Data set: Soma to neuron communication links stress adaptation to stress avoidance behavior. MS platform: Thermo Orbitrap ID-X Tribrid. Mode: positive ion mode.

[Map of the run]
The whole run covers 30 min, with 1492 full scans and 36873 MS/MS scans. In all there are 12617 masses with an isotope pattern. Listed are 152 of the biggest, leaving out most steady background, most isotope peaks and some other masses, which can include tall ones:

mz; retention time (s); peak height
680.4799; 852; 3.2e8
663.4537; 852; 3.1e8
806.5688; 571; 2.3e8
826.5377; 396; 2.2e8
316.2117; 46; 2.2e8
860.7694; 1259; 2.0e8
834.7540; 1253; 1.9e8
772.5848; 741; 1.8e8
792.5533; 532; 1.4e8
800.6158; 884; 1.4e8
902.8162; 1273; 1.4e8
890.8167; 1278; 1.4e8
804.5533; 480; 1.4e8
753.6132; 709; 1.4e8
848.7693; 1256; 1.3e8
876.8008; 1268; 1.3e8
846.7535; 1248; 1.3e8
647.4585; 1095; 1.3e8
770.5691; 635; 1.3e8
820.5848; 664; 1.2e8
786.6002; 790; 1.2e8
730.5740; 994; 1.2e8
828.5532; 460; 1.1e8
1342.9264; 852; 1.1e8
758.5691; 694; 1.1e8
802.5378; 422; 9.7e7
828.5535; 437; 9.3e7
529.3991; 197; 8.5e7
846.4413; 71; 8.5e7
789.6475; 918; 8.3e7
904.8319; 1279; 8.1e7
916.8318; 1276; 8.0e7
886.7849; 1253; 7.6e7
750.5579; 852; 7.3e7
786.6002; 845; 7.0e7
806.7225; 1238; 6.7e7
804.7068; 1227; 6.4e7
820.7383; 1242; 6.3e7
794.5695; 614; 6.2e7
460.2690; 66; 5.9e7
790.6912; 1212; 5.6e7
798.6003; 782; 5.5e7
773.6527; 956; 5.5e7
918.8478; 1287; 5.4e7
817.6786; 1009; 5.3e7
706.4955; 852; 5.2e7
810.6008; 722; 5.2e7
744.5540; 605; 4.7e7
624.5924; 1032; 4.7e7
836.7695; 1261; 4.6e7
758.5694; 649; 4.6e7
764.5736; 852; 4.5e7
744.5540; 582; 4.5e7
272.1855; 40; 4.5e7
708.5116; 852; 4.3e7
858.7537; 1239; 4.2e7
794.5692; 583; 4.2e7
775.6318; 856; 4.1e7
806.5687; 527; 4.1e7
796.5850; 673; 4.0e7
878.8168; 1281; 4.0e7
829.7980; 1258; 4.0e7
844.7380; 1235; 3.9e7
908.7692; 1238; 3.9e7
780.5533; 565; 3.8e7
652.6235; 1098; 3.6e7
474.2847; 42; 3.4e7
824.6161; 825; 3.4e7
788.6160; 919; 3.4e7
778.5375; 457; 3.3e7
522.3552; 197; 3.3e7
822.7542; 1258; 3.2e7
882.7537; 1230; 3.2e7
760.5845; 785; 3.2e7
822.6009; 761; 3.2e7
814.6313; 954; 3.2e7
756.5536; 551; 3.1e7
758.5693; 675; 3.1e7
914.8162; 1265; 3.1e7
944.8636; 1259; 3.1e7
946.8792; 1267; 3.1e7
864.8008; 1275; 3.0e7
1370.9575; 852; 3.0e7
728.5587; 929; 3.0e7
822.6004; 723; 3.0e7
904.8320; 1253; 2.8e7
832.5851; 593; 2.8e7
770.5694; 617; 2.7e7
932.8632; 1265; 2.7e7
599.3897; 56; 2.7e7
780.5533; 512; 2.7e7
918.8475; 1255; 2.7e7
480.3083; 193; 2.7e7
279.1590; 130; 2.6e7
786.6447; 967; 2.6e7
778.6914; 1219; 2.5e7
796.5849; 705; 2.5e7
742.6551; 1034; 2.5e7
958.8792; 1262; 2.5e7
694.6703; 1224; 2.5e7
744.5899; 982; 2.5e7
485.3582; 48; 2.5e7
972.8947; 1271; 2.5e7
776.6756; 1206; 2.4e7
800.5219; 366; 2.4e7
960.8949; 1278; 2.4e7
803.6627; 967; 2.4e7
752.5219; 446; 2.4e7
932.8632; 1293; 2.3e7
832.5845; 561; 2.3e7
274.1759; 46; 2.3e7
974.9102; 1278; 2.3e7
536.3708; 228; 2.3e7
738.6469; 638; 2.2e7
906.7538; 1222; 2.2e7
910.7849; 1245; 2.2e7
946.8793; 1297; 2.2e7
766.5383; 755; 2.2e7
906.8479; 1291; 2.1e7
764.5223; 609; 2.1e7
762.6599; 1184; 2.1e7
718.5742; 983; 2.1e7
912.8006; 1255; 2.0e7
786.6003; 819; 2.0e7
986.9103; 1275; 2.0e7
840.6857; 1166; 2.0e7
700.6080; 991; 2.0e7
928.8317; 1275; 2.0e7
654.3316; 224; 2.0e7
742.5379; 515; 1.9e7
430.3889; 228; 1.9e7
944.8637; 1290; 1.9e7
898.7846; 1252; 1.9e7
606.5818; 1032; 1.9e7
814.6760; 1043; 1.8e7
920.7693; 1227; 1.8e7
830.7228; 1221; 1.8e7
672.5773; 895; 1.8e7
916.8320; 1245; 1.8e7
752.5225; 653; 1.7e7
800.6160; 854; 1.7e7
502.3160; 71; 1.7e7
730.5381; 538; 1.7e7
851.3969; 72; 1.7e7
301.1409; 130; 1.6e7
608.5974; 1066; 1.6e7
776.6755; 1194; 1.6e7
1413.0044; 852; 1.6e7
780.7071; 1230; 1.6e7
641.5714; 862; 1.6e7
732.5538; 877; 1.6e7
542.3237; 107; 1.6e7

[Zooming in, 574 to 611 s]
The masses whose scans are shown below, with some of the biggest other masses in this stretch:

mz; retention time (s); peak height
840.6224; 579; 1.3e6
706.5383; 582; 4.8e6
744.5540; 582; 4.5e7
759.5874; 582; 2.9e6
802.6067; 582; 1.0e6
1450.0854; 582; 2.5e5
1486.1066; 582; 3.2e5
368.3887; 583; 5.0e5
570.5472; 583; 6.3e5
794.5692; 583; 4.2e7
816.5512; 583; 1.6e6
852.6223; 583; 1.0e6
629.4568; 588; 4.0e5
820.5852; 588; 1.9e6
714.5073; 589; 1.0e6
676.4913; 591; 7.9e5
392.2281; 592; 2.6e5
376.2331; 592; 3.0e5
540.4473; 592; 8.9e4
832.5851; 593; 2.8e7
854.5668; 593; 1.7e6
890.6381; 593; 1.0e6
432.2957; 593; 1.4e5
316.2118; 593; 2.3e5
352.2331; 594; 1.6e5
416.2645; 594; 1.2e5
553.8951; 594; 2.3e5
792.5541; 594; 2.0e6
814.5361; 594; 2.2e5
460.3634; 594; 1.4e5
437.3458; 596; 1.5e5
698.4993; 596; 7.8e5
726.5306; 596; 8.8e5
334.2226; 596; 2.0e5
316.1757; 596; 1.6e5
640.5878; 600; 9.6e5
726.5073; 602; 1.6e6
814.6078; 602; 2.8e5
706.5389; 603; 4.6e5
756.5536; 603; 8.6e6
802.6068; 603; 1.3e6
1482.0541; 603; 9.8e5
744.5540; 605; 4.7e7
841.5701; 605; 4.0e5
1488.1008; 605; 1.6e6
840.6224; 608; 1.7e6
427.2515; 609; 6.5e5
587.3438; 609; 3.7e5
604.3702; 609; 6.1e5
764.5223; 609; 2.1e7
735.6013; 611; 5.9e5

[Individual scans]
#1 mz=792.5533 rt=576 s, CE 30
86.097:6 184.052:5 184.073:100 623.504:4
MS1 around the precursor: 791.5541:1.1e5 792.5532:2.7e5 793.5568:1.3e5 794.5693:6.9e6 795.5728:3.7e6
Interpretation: Ion formula C45H79NO8P+; adduct and structure open. Likely class: Glycerophospholipids.
Peak formulas, by exact mass: 86.097 C5H12N+; 184.073 C5H15NO4P+

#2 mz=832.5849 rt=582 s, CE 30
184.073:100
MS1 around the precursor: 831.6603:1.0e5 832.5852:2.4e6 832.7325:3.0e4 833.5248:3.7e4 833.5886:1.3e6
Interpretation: Ion C48H83NO8P+, likely [M+H]+ of C48H82NO8P; structure open. Likely class: Glycerophospholipids.
Peak formulas, by exact mass: 184.073 C5H15NO4P+

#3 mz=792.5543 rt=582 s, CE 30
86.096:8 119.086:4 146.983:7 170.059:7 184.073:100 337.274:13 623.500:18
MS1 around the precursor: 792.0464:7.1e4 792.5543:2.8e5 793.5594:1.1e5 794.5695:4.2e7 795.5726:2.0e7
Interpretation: Ion formula probably C45H79NO8P+.
Peak formulas, by exact mass: 86.096 C5H12N+; 119.086 C9H11+; 184.073 C5H15NO4P+; 337.274 C21H37O3+; 623.500 C34H72O7P+

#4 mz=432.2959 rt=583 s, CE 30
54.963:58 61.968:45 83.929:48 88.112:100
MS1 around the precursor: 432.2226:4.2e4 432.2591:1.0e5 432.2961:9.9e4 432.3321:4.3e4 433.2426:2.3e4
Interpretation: Ion formula probably C22H42NO7+. A better scan would help confirm this. Much of the strong signal is not assigned to this ion. The spectrum may be mixed.

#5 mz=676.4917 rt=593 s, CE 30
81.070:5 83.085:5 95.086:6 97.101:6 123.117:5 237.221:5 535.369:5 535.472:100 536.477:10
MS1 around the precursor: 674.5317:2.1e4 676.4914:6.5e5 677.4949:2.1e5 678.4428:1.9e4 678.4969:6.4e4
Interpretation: phosphatidylethanolamine; PE 31:1; C36H70NO8P; [M+H]+. Only the total of carbons and double bonds is known.
Peak formulas, by exact mass: 81.070 C6H9+; 83.085 C6H11+; 95.086 C7H11+; 97.101 C7H13+; 123.117 C9H15+; 237.221 C16H29O+; 535.472 C34H63O4+

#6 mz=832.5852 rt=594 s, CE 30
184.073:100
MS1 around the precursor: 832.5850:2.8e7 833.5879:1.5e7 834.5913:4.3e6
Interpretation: Ion C48H83NO8P+, likely [M+H]+ of C48H82NO8P; structure open. Likely class: Glycerophospholipids.
Peak formulas, by exact mass: 184.073 C5H15NO4P+

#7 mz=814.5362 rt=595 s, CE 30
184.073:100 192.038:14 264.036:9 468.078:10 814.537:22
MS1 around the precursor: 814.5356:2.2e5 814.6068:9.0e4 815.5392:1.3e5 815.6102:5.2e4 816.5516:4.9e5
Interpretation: Ion formula C45H78NNaO8P+; adduct and structure open. Likely class: Glycerophospholipids. This ion alone may not settle the call.
Peak formulas, by exact mass: 192.038 C4H12NNaO4P+; 814.537 C45H78NNaO8P+ precursor

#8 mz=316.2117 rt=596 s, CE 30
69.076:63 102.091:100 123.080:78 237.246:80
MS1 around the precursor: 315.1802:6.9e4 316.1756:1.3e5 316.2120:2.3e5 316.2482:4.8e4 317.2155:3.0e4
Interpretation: Ion formula C16H30NO5+; adduct and structure open.
Peak formulas, by exact mass: 102.091 C5H12NO+; 123.080 C8H11O+

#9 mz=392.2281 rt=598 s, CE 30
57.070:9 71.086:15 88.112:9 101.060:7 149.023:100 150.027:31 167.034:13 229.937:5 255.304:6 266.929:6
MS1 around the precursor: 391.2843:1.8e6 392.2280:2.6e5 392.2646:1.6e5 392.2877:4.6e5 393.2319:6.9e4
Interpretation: Ion formula probably C18H34NO8+. The call may need more than this one scan. The spectrum may be mixed.
Peak formulas, by exact mass: 57.070 C4H9+; 71.086 C5H11+; 101.060 C5H9O2+; 149.023 C8H5O3+; 167.034 C8H7O4+

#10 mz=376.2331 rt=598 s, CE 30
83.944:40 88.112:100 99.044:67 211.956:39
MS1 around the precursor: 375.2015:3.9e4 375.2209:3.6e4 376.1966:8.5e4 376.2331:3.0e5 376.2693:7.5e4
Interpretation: Ion formula probably C18H34NO7+. A better scan would help confirm this.
Peak formulas, by exact mass: 88.112 C5H14N+; 99.044 C5H7O2+

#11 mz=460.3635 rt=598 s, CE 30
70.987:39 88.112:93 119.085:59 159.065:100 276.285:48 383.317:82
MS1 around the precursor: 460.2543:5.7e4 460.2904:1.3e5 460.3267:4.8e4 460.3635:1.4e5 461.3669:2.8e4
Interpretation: Ion formula C25H50NO6+; adduct and structure open.
Peak formulas, by exact mass: 119.085 C9H11+; 159.065 C7H11O4+

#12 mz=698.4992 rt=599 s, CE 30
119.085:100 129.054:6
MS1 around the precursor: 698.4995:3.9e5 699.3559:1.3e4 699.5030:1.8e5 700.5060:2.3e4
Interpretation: Ion formula probably C42H68NO7+.
Peak formulas, by exact mass: 119.085 C9H11+; 129.054 C6H9O3+

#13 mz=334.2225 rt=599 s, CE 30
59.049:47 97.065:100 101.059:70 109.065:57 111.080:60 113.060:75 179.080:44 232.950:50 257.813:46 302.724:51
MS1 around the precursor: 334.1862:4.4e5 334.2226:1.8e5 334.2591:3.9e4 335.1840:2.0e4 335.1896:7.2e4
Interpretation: Ion formula probably C16H32NO6+. A better scan would help confirm this. The spectrum may be mixed.
Peak formulas, by exact mass: 59.049 C3H7O+; 97.065 C6H9O+; 101.059 C5H9O2+; 109.065 C7H9O+; 111.080 C7H11O+; 113.060 C6H9O2+

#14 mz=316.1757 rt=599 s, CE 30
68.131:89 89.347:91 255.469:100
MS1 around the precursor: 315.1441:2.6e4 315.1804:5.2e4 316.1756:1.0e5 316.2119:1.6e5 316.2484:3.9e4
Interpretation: Ion formula probably C15H26NO6+. A better scan would help confirm this. Much of the strong signal is not assigned to this ion. The spectrum may be mixed.

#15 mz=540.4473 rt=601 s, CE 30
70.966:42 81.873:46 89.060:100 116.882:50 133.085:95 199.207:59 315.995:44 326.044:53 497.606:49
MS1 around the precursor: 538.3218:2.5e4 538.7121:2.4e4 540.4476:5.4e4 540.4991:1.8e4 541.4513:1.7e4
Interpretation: Ion formula C28H62NO8+; adduct and structure open. A better scan would help confirm this. Much of the strong signal is not assigned to this ion.

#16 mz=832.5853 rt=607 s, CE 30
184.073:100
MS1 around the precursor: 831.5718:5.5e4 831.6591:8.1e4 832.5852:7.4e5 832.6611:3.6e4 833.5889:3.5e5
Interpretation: Ion C48H83NO8P+, likely [M+H]+ of C48H82NO8P; structure open. Likely class: Glycerophospholipids.
Peak formulas, by exact mass: 184.073 C5H15NO4P+

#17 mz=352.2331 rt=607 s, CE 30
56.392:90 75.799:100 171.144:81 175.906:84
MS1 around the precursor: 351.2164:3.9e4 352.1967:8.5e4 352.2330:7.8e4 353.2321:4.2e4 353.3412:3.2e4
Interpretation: Ion formula probably C16H34NO7+. This ion alone may not settle the call. Much of the strong signal is not assigned to this ion. The spectrum may be mixed.

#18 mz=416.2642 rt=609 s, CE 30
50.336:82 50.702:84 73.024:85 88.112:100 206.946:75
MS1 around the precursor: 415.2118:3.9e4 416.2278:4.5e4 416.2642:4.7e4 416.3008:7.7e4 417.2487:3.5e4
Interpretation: Ion formula probably C21H38NO7+. Much of the strong signal is not assigned to this ion. The spectrum may be mixed.

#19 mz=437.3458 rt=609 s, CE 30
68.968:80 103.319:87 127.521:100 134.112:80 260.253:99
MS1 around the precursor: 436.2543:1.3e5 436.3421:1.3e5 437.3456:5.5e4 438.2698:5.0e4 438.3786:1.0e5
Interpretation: Ion formula probably C26H46NO4+. The selected precursor is its M+1 isotope peak.

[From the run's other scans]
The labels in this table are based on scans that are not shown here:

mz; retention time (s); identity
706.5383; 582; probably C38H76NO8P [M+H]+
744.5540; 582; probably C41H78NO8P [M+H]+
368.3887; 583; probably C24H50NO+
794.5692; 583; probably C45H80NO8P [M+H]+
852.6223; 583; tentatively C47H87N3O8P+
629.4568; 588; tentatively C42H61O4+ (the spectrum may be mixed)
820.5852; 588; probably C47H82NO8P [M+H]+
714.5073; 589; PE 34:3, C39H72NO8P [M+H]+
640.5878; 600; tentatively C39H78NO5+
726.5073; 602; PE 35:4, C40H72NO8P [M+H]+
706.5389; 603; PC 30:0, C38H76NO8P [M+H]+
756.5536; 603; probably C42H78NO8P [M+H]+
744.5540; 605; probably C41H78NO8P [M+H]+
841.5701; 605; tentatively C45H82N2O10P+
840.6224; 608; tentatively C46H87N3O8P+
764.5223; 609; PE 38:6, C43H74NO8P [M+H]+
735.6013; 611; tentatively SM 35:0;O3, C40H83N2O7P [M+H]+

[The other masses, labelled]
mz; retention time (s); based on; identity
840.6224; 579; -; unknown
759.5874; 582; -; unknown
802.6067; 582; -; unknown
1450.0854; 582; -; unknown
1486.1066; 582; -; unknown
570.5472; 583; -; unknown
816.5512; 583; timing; probably [M+Na]+ of the molecule that gives 794.5692 (C45H80NO8P)
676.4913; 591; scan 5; PE 31:1, C36H70NO8P [M+H]+
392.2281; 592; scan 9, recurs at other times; tentatively C18H34NO8+ (the spectrum may be mixed) (perhaps background, or a peak's tail)
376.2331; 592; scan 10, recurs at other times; tentatively C18H34NO7+ (perhaps background, or a peak's tail)
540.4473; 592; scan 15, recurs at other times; probably C28H62NO8+ (the spectrum may be mixed) (perhaps background, or a peak's tail)
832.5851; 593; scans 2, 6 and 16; probably C48H82NO8P [M+H]+
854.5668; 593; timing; probably [M+Na]+ of the molecule that gives 832.5851 (C48H82NO8P)
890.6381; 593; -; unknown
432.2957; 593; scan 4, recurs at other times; tentatively C22H42NO7+ (the spectrum may be mixed) (perhaps background, or a peak's tail)
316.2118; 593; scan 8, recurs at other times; C16H30NO5+ (perhaps background, or a peak's tail)
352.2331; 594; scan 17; tentatively C16H34NO7+ (the spectrum may be mixed)
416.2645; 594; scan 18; tentatively C21H38NO7+ (the spectrum may be mixed)
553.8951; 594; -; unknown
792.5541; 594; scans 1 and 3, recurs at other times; C45H79NO8P+ (perhaps background, or a peak's tail)
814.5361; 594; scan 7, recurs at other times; probably C45H78NNaO8P+ (perhaps background, or a peak's tail)
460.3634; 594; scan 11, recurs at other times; C25H50NO6+ (perhaps background, or a peak's tail)
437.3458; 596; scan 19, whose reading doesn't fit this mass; unknown
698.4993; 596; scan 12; tentatively C42H68NO7+
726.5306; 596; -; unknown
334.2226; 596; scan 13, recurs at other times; tentatively C16H32NO6+ (the spectrum may be mixed) (perhaps background, or a peak's tail)
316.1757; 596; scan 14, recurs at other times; tentatively C15H26NO6+ (the spectrum may be mixed) (perhaps background, or a peak's tail)
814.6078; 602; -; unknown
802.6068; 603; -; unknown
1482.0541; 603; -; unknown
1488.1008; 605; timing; probably [2M+H]+ of the molecule that gives 744.5540 (C41H78NO8P)
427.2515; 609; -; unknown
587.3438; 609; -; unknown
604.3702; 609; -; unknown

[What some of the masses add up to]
- At 583 s, 2 masses probably come from one molecule, C45H80NO8P: 794.5692 [M+H]+ and 816.5512 [M+Na]+.
- At 593 s, 2 masses probably come from one molecule, C48H82NO8P: 832.5851 [M+H]+ and 854.5668 [M+Na]+.
- At 605 s, 2 masses probably come from one molecule, C41H78NO8P: 744.5540 [M+H]+ and 1488.1008 [2M+H]+.